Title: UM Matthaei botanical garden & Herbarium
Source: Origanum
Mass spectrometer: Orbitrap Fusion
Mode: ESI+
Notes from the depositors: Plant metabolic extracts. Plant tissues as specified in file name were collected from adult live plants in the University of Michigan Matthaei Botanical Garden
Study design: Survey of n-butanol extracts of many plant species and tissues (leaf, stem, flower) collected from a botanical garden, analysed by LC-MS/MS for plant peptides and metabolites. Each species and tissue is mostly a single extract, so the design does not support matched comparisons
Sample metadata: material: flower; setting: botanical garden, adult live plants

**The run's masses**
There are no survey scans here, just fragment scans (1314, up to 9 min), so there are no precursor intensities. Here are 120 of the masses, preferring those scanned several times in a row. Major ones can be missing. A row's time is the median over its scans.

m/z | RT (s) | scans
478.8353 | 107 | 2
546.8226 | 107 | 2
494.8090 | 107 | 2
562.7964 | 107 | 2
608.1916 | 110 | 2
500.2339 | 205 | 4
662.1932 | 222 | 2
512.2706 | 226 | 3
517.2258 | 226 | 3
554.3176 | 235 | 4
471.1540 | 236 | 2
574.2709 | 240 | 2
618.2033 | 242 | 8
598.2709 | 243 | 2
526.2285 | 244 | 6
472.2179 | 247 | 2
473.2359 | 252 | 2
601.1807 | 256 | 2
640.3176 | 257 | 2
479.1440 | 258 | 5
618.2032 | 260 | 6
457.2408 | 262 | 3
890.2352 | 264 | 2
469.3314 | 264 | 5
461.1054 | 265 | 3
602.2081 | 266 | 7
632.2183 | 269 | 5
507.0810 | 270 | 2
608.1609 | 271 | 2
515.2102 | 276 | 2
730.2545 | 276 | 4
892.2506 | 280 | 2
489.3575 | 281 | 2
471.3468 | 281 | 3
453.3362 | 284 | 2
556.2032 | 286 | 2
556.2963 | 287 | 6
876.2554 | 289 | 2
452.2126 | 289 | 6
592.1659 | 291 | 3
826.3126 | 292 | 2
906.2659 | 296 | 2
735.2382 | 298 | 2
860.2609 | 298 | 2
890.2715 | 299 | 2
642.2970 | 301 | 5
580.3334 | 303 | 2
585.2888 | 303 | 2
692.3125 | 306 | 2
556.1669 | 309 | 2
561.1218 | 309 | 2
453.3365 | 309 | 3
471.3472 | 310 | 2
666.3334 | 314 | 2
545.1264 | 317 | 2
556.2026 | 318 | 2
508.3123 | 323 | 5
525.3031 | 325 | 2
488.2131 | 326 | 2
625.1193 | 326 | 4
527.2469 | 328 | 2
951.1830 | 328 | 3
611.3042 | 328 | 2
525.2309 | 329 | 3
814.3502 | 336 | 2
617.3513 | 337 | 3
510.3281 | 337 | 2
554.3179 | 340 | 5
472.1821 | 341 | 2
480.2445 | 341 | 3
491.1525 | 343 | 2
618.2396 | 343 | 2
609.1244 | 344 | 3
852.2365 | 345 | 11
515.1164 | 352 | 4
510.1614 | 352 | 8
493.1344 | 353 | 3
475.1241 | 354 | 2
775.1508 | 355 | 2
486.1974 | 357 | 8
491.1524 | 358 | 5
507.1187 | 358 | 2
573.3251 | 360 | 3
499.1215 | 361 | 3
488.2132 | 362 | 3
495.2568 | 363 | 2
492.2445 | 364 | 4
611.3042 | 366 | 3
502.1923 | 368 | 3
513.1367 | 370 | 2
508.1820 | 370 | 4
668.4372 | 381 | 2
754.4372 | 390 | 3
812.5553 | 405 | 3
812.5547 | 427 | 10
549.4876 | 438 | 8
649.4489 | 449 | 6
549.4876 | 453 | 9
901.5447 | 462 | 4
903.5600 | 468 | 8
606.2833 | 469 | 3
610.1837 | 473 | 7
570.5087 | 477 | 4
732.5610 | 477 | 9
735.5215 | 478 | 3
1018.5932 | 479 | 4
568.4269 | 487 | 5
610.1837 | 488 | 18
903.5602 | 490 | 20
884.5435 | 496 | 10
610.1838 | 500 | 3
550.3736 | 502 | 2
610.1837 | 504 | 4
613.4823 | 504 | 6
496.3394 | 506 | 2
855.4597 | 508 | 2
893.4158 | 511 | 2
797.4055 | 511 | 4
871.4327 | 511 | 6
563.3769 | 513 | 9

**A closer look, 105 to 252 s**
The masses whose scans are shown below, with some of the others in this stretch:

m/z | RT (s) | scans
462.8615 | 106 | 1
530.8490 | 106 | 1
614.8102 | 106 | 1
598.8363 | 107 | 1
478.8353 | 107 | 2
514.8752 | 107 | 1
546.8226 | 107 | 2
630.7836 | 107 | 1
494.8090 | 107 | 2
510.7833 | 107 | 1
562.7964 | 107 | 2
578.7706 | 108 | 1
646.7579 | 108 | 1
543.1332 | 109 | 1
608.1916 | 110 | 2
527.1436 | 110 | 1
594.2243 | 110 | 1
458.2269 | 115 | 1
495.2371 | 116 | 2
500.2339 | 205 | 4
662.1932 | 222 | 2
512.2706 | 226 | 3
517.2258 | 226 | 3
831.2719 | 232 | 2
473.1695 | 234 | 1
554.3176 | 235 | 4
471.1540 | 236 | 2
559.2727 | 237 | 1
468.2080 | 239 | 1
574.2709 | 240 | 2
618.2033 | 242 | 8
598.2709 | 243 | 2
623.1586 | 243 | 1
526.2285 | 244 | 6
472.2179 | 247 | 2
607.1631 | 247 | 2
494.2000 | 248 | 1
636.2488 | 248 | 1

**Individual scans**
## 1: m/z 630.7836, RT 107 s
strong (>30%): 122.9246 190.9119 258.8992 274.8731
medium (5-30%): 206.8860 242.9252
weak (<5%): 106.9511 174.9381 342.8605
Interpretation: Reads as inorganic or metal-containing ion.

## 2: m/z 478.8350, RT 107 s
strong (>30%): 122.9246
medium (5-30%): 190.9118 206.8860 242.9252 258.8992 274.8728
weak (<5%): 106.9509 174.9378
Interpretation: Reads as inorganic or metal-containing ion.

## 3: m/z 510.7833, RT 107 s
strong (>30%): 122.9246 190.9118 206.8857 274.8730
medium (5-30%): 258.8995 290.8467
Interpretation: Reads as inorganic or metal-containing ion.

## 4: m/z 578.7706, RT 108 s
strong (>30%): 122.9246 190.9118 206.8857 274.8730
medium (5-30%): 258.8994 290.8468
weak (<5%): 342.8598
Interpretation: Reads as inorganic or metal-containing ion.

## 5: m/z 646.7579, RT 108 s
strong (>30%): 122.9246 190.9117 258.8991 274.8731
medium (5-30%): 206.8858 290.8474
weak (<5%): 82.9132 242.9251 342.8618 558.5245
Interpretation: Reads as inorganic or metal-containing ion.

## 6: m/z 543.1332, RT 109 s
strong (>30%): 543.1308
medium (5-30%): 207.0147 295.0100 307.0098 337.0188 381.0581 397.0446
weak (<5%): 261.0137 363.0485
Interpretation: Best ion formula, uncertain: C21H28NaO15+. A better scan would help confirm this.

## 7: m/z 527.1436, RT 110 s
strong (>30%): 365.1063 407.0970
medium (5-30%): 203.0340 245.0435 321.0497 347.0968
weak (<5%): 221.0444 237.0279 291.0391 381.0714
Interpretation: Best ion formula, uncertain: C19H28NO16+. What was isolated is the M+1 isotope of that ion.

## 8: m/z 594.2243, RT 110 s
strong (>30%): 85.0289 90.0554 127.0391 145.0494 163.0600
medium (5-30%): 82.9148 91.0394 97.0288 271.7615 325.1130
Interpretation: Composition C21H40NO18+; not identified further.

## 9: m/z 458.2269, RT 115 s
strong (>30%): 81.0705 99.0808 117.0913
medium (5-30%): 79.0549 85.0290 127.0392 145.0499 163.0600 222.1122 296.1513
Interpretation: Low-mass fragments fit 127.0392 C6H7O3+, 117.0913 C6H13O2+, 99.0808 C6H11O+, 85.0290 C4H5O2+, 81.0705 C6H9+. No formula scored well. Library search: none.

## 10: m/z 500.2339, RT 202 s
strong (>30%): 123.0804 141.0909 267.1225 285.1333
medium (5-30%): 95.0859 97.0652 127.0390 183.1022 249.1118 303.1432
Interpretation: C20H38NO13+; most likely C20H34O13 as [M+NH4]+. No structure assigned.

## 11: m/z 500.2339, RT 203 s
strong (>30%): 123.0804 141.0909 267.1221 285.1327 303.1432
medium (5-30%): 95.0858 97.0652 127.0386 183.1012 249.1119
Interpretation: C20H38NO13+; most likely C20H34O13 as [M+NH4]+. No structure assigned.

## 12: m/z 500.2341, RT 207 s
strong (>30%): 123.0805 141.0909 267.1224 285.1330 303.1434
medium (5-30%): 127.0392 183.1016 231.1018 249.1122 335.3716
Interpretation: C20H38NO13+; most likely C20H34O13 as [M+NH4]+. No structure assigned.

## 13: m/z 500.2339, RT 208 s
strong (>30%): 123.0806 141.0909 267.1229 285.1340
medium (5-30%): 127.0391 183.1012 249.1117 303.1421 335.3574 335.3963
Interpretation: C20H38NO13+; most likely C20H34O13 as [M+NH4]+. No structure assigned.

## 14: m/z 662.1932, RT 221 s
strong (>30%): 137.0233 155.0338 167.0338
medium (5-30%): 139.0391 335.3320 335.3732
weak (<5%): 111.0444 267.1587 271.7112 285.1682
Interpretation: C27H36NO18+; most likely C27H32O18 as [M+NH4]+. No structure assigned.

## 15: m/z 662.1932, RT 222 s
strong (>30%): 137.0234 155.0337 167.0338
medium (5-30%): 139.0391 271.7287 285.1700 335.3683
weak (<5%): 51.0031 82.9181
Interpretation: Fragments: 285.1700 C15H25O5+, 167.0338 C8H7O4+, 155.0337 C7H7O4+, 139.0391 C7H7O3+, 137.0234 C7H5O3+. C27H36NO18+; most likely C27H32O18 as [M+NH4]+. No structure assigned.

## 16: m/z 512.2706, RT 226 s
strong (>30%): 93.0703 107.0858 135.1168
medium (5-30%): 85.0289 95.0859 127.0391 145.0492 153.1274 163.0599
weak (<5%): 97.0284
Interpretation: C22H42NO12+; most likely C22H38O12 as [M+NH4]+. No structure assigned.

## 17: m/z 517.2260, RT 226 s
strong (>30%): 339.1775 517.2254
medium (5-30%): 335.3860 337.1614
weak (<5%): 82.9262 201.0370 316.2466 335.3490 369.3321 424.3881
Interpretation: Appears at about the same time as scan 16, and together they fit one molecule, C22H38O12, as [M+NH4]+ there and [M+Na]+ here. The ion is then C22H38NaO12+.

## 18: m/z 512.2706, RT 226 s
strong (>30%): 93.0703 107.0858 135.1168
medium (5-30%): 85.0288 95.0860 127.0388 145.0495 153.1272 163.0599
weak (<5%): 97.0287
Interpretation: C22H42NO12+; most likely C22H38O12 as [M+NH4]+. No structure assigned.

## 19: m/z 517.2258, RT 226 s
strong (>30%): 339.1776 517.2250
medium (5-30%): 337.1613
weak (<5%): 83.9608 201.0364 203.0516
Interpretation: Elutes with scan 16, and together they fit one molecule, C22H38O12, as [M+NH4]+ there and [M+Na]+ here. The ion is then C22H38NaO12+.
Chance of each structure for C22H38O12 [M+Na]+:
  C=CC(C)(CCC=C(C)COC1OC(CO)C(O)C(O)C1O)OC1OC(CO)C(O)C(O)C1O (in silico), p=15%
  CC(=CCOC1OC(CO)C(O)C(O)C1O)CCC=C(C)COC1OC(CO)C(O)C(O)C1O, p=13%
  other, p=72%

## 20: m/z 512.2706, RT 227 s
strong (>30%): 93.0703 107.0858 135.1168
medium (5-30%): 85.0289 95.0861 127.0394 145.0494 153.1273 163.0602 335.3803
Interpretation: C22H42NO12+; most likely C22H38O12 as [M+NH4]+. No structure assigned.

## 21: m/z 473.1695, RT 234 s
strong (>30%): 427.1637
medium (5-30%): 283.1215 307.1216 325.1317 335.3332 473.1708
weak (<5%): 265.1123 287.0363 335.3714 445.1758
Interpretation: Mass differences fit CH2O2 to 427.1637. Tentative formulas, best first: C19H29N4O8S+ 0.14. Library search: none.

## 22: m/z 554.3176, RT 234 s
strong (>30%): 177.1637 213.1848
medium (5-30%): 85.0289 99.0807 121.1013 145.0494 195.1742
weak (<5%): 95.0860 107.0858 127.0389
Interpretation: C25H48NO12+; most likely C25H44O12 as [M+NH4]+. No structure assigned.

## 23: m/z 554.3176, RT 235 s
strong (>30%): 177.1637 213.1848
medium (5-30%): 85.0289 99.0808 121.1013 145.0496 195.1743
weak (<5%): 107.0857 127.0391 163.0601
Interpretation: C25H48NO12+; most likely C25H44O12 as [M+NH4]+. No structure assigned.

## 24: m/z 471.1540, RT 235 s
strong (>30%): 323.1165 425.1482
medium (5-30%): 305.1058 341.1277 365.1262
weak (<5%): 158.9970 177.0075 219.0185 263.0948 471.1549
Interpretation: Mass differences fit CH2O2 to 425.1482. Tentative formulas, best first: C19H27N4O8S+ 0.12. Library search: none.

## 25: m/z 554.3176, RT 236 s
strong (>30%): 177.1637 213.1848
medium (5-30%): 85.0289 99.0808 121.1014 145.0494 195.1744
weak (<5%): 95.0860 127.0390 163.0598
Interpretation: Fragments: 213.1848 C13H25O2+, 177.1637 C13H21+. C25H48NO12+; most likely C25H44O12 as [M+NH4]+. No structure assigned.

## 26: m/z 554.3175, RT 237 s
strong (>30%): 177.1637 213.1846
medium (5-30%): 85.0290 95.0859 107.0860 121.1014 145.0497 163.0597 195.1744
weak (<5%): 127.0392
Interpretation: Peaks explained: 213.1846 C13H25O2+, 195.1744 C13H23O+, 177.1637 C13H21+, 85.0290 C4H5O2+. C25H48NO12+; most likely C25H44O12 as [M+NH4]+. No structure assigned.

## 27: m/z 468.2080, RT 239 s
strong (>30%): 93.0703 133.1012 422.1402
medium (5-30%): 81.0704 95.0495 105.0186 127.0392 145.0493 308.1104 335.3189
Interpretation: Assigned product ions: 133.1012 C10H13+, 127.0392 C6H7O3+, 105.0186 C3H5O4+, 93.0703 C7H9+. C19H34NO12+; most likely C19H30O12 as [M+NH4]+. No structure assigned.

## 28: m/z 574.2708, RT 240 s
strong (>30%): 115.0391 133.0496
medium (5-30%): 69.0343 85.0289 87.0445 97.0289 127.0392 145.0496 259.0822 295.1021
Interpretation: C23H44NO15+; most likely C23H40O15 as [M+NH4]+. No structure assigned.

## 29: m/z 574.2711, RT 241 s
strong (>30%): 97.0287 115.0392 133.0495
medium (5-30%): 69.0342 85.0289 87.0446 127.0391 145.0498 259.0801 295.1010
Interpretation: C23H44NO15+; most likely C23H40O15 as [M+NH4]+. No structure assigned.

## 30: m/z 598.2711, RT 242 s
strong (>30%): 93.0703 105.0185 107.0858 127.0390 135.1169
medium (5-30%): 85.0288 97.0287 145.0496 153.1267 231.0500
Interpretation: Assigned product ions: 135.1169 C10H15+, 107.0858 C8H11+, 105.0185 C3H5O4+, 93.0703 C7H9+. C25H44NO15+; most likely C25H40O15 as [M+NH4]+. No structure assigned.

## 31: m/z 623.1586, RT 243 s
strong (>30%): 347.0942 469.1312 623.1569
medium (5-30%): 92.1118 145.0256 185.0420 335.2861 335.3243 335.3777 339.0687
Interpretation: Peaks explained: 469.1312 C19H26NaO12+, 347.0942 C12H20NaO10+, 339.0687 C13H16NaO9+, 185.0420 C6H10NaO5+. Composition C26H32NaO16+; not identified further.

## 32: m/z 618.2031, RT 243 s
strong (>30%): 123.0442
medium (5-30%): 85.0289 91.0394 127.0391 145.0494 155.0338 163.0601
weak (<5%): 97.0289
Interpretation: Tentatively O=C(OCc1ccc(OC2OC(CO)C(O)C(O)C2O)c(O)c1)c1ccc(O)c(OC2OC(CO)C(O)C(O)C2O)c1 or a related isomer (C26H32O16, [M+NH4]+).

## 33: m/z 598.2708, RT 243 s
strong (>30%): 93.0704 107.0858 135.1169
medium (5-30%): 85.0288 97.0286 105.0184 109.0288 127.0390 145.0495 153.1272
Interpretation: C25H44NO15+; most likely C25H40O15 as [M+NH4]+. No structure assigned.

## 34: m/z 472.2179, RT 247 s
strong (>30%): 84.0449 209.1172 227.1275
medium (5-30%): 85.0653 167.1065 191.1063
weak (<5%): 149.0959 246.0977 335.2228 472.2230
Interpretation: Best ion formula, uncertain: C20H35NNaO10+. Another ion of the same compound would help confirm this.

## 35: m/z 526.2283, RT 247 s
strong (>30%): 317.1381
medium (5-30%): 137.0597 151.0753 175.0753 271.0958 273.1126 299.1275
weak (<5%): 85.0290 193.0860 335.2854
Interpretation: Tentatively 4,7'-Epoxy-3'-methoxy-4',5,9,9'-lignanetetrol 9'-glucoside, COc1cc(C2Oc3c(O)cc(CCCO)cc3C2COC2OC(CO)C(O)C(O)C2O)ccc1O or a related isomer (C25H32O11, [M+NH4]+). Class: 2-arylbenzofuran flavonoids.
Chance of each structure for C25H32O11 [M+NH4]+:
  4,7'-Epoxy-3'-methoxy-4',5,9,9'-lignanetetrol 9'-glucoside, COc1cc(C2Oc3c(O)cc(CCCO)cc3C2COC2OC(CO)C(O)C(O)C2O)ccc1O, p=28%
  Massonianoside D, COc1cc(C2Oc3c(O)cc(CCCO)cc3C2CO)ccc1OC1OC(CO)C(O)C(O)C1O, p=4%
  other, p=68%

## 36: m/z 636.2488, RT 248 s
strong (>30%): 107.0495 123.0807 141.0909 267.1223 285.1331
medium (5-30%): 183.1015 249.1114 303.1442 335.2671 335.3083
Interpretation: Best ion formula, uncertain: C27H42NO16+. A better scan would help confirm this.

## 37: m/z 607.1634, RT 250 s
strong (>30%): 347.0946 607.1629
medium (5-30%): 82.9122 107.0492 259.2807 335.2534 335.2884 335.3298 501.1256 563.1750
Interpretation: Mass differences fit CO2 to 563.1750. Best ion formula, uncertain: C26H32NaO15+.

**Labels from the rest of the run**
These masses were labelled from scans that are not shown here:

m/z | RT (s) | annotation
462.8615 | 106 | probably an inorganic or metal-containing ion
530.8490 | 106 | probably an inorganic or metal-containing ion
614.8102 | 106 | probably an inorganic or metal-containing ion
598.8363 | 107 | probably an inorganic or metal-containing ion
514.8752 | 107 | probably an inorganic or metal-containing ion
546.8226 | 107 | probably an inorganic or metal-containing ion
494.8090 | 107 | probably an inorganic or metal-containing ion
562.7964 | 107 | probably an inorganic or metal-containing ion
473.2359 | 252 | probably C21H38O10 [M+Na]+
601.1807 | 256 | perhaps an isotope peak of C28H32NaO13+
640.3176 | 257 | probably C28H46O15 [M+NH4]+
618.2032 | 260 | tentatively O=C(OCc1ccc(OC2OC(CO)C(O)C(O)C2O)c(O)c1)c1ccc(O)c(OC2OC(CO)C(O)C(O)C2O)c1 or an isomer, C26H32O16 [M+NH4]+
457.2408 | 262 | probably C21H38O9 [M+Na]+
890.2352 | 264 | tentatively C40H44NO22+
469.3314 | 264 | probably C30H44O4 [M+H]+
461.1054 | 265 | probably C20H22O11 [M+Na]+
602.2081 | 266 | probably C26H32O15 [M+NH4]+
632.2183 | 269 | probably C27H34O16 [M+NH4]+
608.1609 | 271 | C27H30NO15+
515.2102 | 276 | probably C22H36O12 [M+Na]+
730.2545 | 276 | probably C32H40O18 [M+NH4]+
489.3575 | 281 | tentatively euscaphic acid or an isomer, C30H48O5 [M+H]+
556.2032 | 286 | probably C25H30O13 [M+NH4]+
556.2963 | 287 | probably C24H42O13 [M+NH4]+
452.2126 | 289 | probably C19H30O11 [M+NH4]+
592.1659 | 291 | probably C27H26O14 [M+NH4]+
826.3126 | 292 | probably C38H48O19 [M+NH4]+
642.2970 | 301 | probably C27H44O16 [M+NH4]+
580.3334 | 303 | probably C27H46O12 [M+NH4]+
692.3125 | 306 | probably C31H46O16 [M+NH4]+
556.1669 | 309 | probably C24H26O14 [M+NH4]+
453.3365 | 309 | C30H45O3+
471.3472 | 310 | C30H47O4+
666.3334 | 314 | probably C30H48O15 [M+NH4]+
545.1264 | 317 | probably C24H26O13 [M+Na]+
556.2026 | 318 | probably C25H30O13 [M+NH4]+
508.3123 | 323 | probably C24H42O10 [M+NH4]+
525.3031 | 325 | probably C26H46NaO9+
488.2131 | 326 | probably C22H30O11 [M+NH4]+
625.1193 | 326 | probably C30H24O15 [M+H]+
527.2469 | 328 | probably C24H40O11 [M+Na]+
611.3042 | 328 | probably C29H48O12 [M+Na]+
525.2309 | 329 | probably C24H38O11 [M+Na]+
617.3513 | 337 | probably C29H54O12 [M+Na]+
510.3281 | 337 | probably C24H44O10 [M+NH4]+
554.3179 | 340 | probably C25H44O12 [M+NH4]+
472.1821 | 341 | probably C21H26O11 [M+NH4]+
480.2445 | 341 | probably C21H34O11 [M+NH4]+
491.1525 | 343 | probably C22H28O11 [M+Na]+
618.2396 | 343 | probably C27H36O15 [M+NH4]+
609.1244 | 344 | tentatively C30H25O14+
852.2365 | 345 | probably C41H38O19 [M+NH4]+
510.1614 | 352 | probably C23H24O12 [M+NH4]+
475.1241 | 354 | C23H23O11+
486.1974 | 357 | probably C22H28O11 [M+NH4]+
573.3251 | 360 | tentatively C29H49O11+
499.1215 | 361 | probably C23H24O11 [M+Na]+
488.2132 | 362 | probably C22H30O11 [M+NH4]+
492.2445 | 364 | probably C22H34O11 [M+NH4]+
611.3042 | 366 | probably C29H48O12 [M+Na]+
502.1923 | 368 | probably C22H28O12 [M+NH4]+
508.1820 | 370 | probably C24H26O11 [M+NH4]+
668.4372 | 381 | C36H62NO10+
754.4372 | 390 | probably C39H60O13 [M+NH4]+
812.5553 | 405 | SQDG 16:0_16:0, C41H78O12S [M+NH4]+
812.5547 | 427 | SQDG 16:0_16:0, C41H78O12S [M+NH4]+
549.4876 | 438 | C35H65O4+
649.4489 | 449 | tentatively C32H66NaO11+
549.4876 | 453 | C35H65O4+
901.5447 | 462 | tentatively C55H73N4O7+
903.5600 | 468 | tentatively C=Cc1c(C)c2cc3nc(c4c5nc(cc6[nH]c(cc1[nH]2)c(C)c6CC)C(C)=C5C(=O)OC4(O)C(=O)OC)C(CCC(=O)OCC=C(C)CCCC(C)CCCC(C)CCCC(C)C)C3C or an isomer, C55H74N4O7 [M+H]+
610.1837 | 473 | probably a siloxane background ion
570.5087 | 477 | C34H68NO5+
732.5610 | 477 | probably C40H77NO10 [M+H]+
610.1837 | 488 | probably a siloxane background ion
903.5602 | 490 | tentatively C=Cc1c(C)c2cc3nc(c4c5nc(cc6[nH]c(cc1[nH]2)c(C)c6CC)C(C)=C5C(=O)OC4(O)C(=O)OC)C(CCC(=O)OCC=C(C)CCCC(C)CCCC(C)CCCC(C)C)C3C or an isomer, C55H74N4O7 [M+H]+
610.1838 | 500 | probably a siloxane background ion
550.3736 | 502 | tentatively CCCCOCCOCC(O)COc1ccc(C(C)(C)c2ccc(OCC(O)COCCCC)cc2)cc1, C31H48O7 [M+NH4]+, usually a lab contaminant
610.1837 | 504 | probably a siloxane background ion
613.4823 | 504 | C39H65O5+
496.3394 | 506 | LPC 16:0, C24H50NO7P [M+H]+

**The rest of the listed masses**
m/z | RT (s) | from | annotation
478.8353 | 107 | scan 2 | probably an inorganic or metal-containing ion
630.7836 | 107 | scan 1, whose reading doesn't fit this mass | unknown
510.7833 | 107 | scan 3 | probably an inorganic or metal-containing ion
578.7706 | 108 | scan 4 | probably an inorganic or metal-containing ion
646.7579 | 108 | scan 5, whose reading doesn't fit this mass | unknown
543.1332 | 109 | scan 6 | tentatively C21H28NaO15+
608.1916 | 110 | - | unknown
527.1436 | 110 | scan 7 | perhaps an isotope peak of C19H28NO16+
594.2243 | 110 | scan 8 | C21H40NO18+
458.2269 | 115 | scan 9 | unknown
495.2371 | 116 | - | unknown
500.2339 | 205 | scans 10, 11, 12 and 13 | probably C20H34O13 [M+NH4]+
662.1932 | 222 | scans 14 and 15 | probably C27H32O18 [M+NH4]+
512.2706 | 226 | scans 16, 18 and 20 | probably C22H38O12 [M+NH4]+
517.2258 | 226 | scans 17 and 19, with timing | probably [M+Na]+ of the molecule that gives 512.2706 (C22H38O12)
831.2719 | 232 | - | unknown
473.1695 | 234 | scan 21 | unknown
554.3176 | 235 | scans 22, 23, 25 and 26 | probably C25H44O12 [M+NH4]+
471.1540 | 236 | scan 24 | unknown
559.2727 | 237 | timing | probably [M+Na]+ of the molecule that gives 554.3176 (C25H44O12)
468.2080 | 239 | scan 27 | probably C19H30O12 [M+NH4]+
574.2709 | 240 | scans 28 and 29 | probably C23H40O15 [M+NH4]+
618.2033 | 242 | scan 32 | tentatively O=C(OCc1ccc(OC2OC(CO)C(O)C(O)C2O)c(O)c1)c1ccc(O)c(OC2OC(CO)C(O)C(O)C2O)c1 or an isomer, C26H32O16 [M+NH4]+
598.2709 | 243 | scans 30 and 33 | probably C25H40O15 [M+NH4]+
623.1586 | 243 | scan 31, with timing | probably [M+Na]+ of the molecule that gives 618.2033 (C26H32O16)
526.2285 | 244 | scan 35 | tentatively 4,7'-Epoxy-3'-methoxy-4',5,9,9'-lignanetetrol 9'-glucoside or an isomer, C25H32O11 [M+NH4]+
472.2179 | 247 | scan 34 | tentatively C20H35NNaO10+
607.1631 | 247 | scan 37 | tentatively C26H32NaO15+
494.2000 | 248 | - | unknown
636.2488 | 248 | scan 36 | tentatively C27H42NO16+
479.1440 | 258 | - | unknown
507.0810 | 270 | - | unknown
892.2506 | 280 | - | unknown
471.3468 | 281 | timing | probably [M+H-H2O]+ of the molecule that gives 489.3575 (tentatively euscaphic acid or an isomer)
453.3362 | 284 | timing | probably [M+H-2H2O]+ of the molecule that gives 489.3575 (tentatively euscaphic acid or an isomer)
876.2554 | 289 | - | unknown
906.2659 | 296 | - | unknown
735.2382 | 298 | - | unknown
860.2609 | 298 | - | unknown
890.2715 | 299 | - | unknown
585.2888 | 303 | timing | probably [M+Na]+ of the molecule that gives 580.3334 (C27H46O12)
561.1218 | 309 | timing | probably [M+Na]+ of the molecule that gives 556.1669 (C24H26O14)
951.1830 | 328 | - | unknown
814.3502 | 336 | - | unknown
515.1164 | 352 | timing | probably [M+Na]+ of the molecule that gives 510.1614 (C23H24O12)
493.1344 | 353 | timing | probably [M+H]+ of the molecule that gives 510.1614 (C23H24O12)
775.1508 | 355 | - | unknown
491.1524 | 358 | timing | probably [M+Na]+ of the molecule that gives 486.1974 (C22H28O11)
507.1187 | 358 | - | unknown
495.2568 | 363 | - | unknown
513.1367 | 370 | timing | probably [M+Na]+ of the molecule that gives 508.1820 (C24H26O11)
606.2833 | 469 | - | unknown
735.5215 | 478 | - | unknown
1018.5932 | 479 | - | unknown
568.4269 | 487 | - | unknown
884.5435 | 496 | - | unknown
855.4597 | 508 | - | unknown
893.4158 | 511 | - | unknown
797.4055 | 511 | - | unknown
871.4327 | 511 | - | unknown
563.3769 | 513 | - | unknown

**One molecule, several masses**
- At 226 s, 2 masses probably come from one molecule, C22H38O12: 512.2706 [M+NH4]+ and 517.2258 [M+Na]+.
- At 235 s, 2 masses probably come from one molecule, C25H44O12: 554.3176 [M+NH4]+ and 559.2727 [M+Na]+.
- At 242 s, 2 masses probably come from one molecule, tentatively O=C(OCc1ccc(OC2OC(CO)C(O)C(O)C2O)c(O)c1)c1ccc(O)c(OC2OC(CO)C(O)C(O)C2O)c1 or an isomer (C26H32O16): 618.2033 [M+NH4]+ and 623.1586 [M+Na]+.
- At 281 s, 3 masses probably come from one molecule, tentatively euscaphic acid or an isomer (C30H48O5): 489.3575 [M+H]+, 471.3468 [M+H-H2O]+ and 453.3362 [M+H-2H2O]+.
- At 303 s, 2 masses probably come from one molecule, C27H46O12: 580.3334 [M+NH4]+ and 585.2888 [M+Na]+.
- At 309 s, 2 masses probably come from one molecule, C24H26O14: 556.1669 [M+NH4]+ and 561.1218 [M+Na]+.
- At 352 s, 3 masses probably come from one molecule, C23H24O12: 510.1614 [M+NH4]+, 493.1344 [M+H]+ and 515.1164 [M+Na]+.
- At 357 s, 2 masses probably come from one molecule, C22H28O11: 486.1974 [M+NH4]+ and 491.1524 [M+Na]+.
- At 370 s, 2 masses probably come from one molecule, C24H26O11: 508.1820 [M+NH4]+ and 513.1367 [M+Na]+.